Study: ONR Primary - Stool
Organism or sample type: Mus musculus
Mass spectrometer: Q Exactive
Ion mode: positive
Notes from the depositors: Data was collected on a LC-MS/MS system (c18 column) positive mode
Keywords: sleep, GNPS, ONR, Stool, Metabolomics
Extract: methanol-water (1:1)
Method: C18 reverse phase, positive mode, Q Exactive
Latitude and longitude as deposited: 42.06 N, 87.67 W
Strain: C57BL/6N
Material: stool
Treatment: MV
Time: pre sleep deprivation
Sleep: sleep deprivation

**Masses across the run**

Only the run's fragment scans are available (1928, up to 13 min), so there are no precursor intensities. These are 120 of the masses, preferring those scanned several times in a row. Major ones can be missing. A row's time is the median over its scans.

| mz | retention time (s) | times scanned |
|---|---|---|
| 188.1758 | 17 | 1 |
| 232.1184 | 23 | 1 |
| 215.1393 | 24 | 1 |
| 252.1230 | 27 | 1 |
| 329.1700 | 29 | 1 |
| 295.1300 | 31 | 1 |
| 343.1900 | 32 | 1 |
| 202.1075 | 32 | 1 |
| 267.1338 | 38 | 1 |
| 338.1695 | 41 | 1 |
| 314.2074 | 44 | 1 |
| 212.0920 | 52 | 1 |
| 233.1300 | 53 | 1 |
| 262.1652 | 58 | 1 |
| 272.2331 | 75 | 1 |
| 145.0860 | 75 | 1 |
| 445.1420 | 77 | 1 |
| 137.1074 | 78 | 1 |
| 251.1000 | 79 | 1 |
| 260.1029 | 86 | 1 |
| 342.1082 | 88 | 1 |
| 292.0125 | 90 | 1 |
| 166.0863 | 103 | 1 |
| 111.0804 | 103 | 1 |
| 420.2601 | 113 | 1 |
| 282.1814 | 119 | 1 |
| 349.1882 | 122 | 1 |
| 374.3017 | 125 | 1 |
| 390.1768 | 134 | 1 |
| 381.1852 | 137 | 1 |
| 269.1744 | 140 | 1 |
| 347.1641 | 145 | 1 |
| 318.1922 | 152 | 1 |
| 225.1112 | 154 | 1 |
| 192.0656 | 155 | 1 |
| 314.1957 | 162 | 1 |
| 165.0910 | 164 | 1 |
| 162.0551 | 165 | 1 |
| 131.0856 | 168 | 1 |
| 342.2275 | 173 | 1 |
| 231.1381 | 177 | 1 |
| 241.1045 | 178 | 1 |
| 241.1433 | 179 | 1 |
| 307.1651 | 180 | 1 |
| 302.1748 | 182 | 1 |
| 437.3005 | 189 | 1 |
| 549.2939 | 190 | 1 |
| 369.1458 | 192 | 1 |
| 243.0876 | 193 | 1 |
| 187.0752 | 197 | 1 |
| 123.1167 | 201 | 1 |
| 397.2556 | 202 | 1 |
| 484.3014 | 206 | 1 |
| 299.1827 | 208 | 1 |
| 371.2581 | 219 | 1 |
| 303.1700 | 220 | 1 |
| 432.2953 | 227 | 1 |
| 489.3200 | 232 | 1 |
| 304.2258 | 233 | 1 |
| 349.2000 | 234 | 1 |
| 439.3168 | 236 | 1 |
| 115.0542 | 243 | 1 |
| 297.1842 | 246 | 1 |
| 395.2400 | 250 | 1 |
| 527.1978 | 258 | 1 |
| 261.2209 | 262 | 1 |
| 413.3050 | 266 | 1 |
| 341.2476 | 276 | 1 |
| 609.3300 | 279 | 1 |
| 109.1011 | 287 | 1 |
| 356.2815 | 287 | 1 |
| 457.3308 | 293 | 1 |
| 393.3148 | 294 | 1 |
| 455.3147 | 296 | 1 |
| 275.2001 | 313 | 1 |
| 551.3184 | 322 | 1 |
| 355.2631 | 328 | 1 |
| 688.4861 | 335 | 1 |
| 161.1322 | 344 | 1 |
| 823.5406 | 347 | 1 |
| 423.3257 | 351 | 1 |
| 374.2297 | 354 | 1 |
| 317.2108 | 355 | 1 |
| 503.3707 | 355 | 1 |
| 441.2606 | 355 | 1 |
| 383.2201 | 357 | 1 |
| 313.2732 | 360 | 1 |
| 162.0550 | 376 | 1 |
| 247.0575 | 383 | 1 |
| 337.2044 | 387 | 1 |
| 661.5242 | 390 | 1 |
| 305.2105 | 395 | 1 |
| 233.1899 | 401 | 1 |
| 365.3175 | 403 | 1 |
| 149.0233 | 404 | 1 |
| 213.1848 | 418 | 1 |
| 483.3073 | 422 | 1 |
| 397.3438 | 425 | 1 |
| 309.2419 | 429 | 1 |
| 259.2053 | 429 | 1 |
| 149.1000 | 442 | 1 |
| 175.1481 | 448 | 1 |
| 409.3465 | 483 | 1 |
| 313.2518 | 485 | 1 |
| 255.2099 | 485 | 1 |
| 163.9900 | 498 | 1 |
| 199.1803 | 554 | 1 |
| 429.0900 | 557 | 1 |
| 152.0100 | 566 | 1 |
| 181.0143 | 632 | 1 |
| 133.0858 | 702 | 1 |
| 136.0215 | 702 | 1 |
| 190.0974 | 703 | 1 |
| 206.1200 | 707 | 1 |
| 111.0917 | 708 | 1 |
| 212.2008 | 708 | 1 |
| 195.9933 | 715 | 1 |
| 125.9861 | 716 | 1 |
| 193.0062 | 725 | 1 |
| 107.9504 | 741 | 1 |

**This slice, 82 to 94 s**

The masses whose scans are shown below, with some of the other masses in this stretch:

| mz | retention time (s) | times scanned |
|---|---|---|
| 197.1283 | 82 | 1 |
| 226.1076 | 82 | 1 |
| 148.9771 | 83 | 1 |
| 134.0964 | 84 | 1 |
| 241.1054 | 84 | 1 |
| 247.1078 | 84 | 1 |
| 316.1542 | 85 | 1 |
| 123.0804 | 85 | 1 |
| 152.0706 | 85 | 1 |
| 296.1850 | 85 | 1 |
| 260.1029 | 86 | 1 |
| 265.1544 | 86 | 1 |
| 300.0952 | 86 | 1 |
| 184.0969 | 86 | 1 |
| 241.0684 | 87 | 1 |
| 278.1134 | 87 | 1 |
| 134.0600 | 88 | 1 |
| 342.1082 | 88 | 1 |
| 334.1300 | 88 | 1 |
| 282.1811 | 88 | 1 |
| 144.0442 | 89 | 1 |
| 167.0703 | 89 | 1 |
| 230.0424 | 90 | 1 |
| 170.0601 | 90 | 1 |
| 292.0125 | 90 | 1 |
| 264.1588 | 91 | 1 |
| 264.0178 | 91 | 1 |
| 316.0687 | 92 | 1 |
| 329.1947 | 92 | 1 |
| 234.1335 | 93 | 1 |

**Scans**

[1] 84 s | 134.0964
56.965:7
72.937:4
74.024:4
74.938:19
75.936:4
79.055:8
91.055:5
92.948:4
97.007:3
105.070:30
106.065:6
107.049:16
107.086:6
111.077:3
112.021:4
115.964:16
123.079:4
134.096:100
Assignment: The ion is C9H12N+. May be an in-source fragment.

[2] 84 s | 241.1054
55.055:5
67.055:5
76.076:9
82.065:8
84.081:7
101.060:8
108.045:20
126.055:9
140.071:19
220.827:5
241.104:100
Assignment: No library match. No confident formula. Small ions: 108.045 C6H6NO+, 101.060 C5H9O2+, 84.081 C5H10N+, 82.065 C5H8N+, 76.076 C3H10NO+, 67.055 C5H7+, 55.055 C4H7+. Possible markers: 84.081 (lysine or pipecolate immonium).

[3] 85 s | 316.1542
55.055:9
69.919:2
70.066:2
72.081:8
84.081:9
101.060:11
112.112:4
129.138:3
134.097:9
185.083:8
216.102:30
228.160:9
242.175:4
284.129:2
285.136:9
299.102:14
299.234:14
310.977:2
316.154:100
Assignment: Tentative composition C18H22NO4+. (p = 0.57).
Fragment ions:
  316.154 C18H22NO4+ (precursor)
  285.136 C17H19NO3+•
  284.129 C17H18NO3+ (CH4O lost)
  216.102 C13H14NO2+ (C5H8O2 lost)
  185.083 C12H11NO+•
  134.097 C9H12N+ (C9H10O4 lost)
  112.112 C7H14N+
  101.060 C5H9O2+
  84.081 C5H10N+
  72.081 C4H10N+
  70.066 C4H8N+
  55.055 C4H7+

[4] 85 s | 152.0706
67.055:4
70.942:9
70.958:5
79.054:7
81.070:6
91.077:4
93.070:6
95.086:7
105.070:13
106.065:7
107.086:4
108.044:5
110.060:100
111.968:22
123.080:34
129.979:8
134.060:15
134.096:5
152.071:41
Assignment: C8H10NO2+; most likely C8H9NO2 as [M+H]+. No structure assigned. (p = 0.79).
Fragment ions:
  152.071 C8H10NO2+ (precursor)
  134.060 C8H8NO+ (H2O lost)
  110.060 C6H8NO+ (C2H2O lost)
  108.044 C6H6NO+ (C2H4O lost)
  106.065 C7H8N+ (CH2O2 lost)
  93.070 C7H9+ (CHNO2 lost)
  81.070 C6H9+ (C2HNO2 lost)
  79.054 C6H7+ (C2H3NO2 lost)
Chance of each structure for C8H9NO2 [M+H]+:
  Acetaminophen, CC(=O)Nc1ccc(O)cc1 (47%)
  3-Acetamidophenol, CC(=O)Nc1cccc(O)c1 (13%)
  N-(6-oxocyclohexa-1,4-dien-1-yl)acetamide, CC(=O)NC1=CCC=CC1=O (3%)
  something else (37%)

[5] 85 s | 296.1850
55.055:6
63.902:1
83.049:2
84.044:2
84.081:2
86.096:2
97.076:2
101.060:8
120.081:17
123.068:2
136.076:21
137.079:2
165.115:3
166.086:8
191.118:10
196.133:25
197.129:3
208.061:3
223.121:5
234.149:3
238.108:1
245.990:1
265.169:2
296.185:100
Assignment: Tentative composition C16H26NO4+. A better scan would help confirm this. (p = 0.89).
Fragment ions:
  296.185 C16H26NO4+ (precursor)
  238.108 C12H16NO4+ (C4H10 lost)
  234.149 C14H20NO2+ (C2H6O2 lost)
  196.133 C11H18NO2+ (C5H8O2 lost)
  166.086 C9H12NO2+ (C7H14O2 lost)
  165.115 C10H15NO+•
  136.076 C8H10NO+ (C8H16O3 lost)
  120.081 C8H10N+ (C8H16O4 lost)
  101.060 C5H9O2+ (C11H17NO2 lost)
  86.096 C5H12N+
  84.081 C5H10N+
  84.044 C4H6NO+
  83.049 C5H7O+
  55.055 C4H7+

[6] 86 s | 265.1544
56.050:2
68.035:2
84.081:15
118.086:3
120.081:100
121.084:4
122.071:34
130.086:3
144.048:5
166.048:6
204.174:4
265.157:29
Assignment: Likely Phenylalanylvaline, CC(C)C(NC(=O)C(N)Cc1ccccc1)C(=O)O or a close isomer (C14H20N2O3, [M+H]+). (p = 0.87). Likely class: Carboxylic acids and derivatives.
Fragment ions:
  265.157 C14H21N2O3+ (precursor)
  120.081 C8H10N+ (C6H11NO3 lost)
  84.081 C5H10N+ (C9H11NO3 lost)

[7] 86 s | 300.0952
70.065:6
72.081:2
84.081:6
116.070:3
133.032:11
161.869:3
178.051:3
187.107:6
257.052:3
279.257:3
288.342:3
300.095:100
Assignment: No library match. No confident formula. Small ions: 116.070 C5H10NO2+, 84.081 C5H10N+, 72.081 C4H10N+, 70.065 C4H8N+. Possible markers: 84.081 (lysine or pipecolate immonium), 70.065 (proline immonium).

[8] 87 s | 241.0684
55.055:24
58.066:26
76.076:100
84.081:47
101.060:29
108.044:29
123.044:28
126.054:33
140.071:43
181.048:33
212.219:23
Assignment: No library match. No confident formula. Mass differences fit C2H4O2 to 181.048. Small ions: 108.044 C6H6NO+, 101.060 C5H9O2+, 76.076 C3H10NO+, 58.066 C3H8N+, 55.055 C4H7+.

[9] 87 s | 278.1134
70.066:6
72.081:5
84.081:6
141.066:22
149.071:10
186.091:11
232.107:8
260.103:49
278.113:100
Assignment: Formula C13H15N3O4 ([M+H]+), rings plus double bonds: 8. No structure assigned.
Fragment ions:
  278.113 C13H16N3O4+ (precursor)
  260.103 C13H14N3O3+ (H2O lost)
  232.107 C12H14N3O2+ (CH2O2 lost)
  186.091 C12H12NO+ (CH4N2O3 lost)
  149.071 C8H9N2O+ (C5H7NO3 lost)
  141.066 C6H9N2O2+ (C7H7NO2 lost)
  84.081 C5H10N+ (C8H6N2O4 lost)
  72.081 C4H10N+
  70.066 C4H8N+

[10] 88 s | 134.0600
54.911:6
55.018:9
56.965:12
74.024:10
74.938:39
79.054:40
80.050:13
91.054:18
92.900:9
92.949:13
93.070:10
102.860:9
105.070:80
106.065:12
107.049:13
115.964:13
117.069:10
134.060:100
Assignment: Tentative composition C8H8NO+.

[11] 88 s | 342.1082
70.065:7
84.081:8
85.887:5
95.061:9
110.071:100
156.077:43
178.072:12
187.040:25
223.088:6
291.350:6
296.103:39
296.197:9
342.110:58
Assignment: Formula C17H15N3O5 ([M+H]+), rings plus double bonds: 12. No structure assigned.
Fragment ions:
  342.110 C17H16N3O5+ (precursor)
  296.103 C16H14N3O3+ (CH2O2 lost)
  187.040 C11H7O3+ (C6H9N3O2 lost)
  156.077 C6H10N3O2+ (C11H6O3 lost)
  110.071 C5H8N3+
  95.061 C5H7N2+
  84.081 C5H10N+
  70.065 C4H8N+

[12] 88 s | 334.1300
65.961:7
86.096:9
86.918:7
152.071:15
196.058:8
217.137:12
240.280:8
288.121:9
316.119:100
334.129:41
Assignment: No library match. No confident formula. Mass differences fit H2O to 316.119. Small ions: 152.071 C8H10NO2+, 86.096 C5H12N+.

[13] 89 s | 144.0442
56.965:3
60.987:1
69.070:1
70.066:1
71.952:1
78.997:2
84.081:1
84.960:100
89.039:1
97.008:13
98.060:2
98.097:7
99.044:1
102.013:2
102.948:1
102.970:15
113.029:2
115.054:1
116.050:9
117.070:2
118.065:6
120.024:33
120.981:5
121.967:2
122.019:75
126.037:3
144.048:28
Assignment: Tentative composition C9H6NO+. A better scan would help confirm this. Much of the strong signal is not assigned to this ion.

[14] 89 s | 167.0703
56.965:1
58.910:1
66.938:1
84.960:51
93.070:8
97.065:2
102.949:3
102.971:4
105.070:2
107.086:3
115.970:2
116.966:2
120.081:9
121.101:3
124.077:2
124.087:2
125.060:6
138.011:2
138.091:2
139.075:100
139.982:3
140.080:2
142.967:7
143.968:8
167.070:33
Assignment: Tentative composition C9H11O3+. (p = 0.59).
Fragment ions:
  167.070 C9H11O3+ (precursor)
  139.075 C8H11O2+ (CO lost)
  125.060 C7H9O2+ (C2H2O lost)
  93.070 C7H9+ (C2H2O3 lost)
Chance of each structure for C9H10O3 [M+H]+:
  3,5-Dimethoxybenzaldehyde, COc1cc(C=O)cc(OC)c1 (47%)
  something else (53%)

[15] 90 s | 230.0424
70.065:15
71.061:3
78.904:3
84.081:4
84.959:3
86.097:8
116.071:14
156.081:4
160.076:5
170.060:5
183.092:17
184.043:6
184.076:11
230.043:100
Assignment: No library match. No confident formula. Small ions: 116.071 C5H10NO2+, 70.065 C4H8N+. Possible markers: 70.065 (proline immonium).

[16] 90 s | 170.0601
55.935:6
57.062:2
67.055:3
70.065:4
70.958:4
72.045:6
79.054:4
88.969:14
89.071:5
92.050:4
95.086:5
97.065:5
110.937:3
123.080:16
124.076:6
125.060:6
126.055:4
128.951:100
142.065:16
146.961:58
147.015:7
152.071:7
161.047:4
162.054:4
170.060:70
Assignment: The ion is C11H8NO+. Much of the strong signal is not assigned to this ion.

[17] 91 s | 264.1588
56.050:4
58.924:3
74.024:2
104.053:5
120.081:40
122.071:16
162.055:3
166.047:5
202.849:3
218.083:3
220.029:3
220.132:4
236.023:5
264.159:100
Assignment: Tentative composition C15H22NO3+. This spectrum alone may not be enough to confirm it. (p = 0.78).
Fragment ions:
  264.159 C15H22NO3+ (precursor)
  162.055 C9H8NO2+ (C6H14O lost)
  120.081 C8H10N+ (C7H12O3 lost)
  74.024 C2H4NO2+ (C13H18O lost)
  56.050 C3H6N+

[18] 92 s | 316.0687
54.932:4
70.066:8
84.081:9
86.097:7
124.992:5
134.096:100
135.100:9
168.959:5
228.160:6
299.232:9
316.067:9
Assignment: Comes out with scan 9, and the two masses fit one molecule, C13H15N3O4, as [M+H]+ there and [M+K]+ here. Without that clue: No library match. Formula candidates: C11H15N3O6P+, score 0.16; C12H15ClN3O5+, score 0.09. Small ions: 134.096 C9H12N+, 86.097 C5H12N+, 84.081 C5H10N+, 70.066 C4H8N+.

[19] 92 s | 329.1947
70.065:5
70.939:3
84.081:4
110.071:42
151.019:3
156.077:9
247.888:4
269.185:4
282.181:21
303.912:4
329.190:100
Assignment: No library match. No confident formula. Small ions: 156.077 C6H10N3O2+, 110.071 C5H8N3+, 84.081 C5H10N+, 70.065 C4H8N+. Possible markers: 110.071 (histidine immonium).

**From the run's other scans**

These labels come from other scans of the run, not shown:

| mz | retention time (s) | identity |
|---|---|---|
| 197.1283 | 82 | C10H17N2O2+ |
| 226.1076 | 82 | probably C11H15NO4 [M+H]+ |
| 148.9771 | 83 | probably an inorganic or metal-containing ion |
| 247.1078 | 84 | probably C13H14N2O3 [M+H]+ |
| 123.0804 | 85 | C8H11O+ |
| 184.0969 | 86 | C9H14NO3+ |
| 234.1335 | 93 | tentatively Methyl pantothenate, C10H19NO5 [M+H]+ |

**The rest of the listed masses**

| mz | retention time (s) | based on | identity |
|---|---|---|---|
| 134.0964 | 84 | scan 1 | probably C9H12N+ |
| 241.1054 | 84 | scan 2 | unknown |
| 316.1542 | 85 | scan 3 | tentatively C18H22NO4+ |
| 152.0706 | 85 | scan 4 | probably C8H9NO2 [M+H]+ |
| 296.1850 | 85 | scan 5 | tentatively C16H26NO4+ |
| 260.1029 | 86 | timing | probably [M+H-H2O]+ of the molecule that gives 278.1134 (C13H15N3O4) |
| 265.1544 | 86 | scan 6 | likely Phenylalanylvaline or an isomer, C14H20N2O3 [M+H]+ |
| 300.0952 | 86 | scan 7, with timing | probably [M+Na]+ of the molecule that gives 278.1134 (C13H15N3O4) |
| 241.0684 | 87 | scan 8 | unknown |
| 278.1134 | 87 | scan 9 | probably C13H15N3O4 [M+H]+ |
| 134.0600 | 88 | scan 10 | tentatively C8H8NO+ |
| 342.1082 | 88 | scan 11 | probably C17H15N3O5 [M+H]+ |
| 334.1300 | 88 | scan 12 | unknown |
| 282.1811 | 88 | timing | probably [M+NH4]+ of the molecule that gives 265.1544 (likely Phenylalanylvaline or an isomer) |
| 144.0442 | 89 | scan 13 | tentatively C9H6NO+ (the spectrum may be mixed) |
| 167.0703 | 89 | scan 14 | tentatively C9H11O3+ |
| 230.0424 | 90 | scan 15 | unknown |
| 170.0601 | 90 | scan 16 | probably C11H8NO+ (the spectrum may be mixed) |
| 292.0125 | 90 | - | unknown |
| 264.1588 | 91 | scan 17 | tentatively C15H22NO3+ |
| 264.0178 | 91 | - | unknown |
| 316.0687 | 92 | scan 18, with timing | probably [M+K]+ of the molecule that gives 278.1134 (C13H15N3O4) |
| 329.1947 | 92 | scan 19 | unknown |

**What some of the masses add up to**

- At 86 s, 2 masses probably come from one molecule, likely Phenylalanylvaline or an isomer (C14H20N2O3): 265.1544 [M+H]+ and 282.1811 [M+NH4]+.
- At 87 s, 4 masses probably come from one molecule, C13H15N3O4: 278.1134 [M+H]+, 300.0952 [M+Na]+, 316.0687 [M+K]+ and 260.1029 [M+H-H2O]+.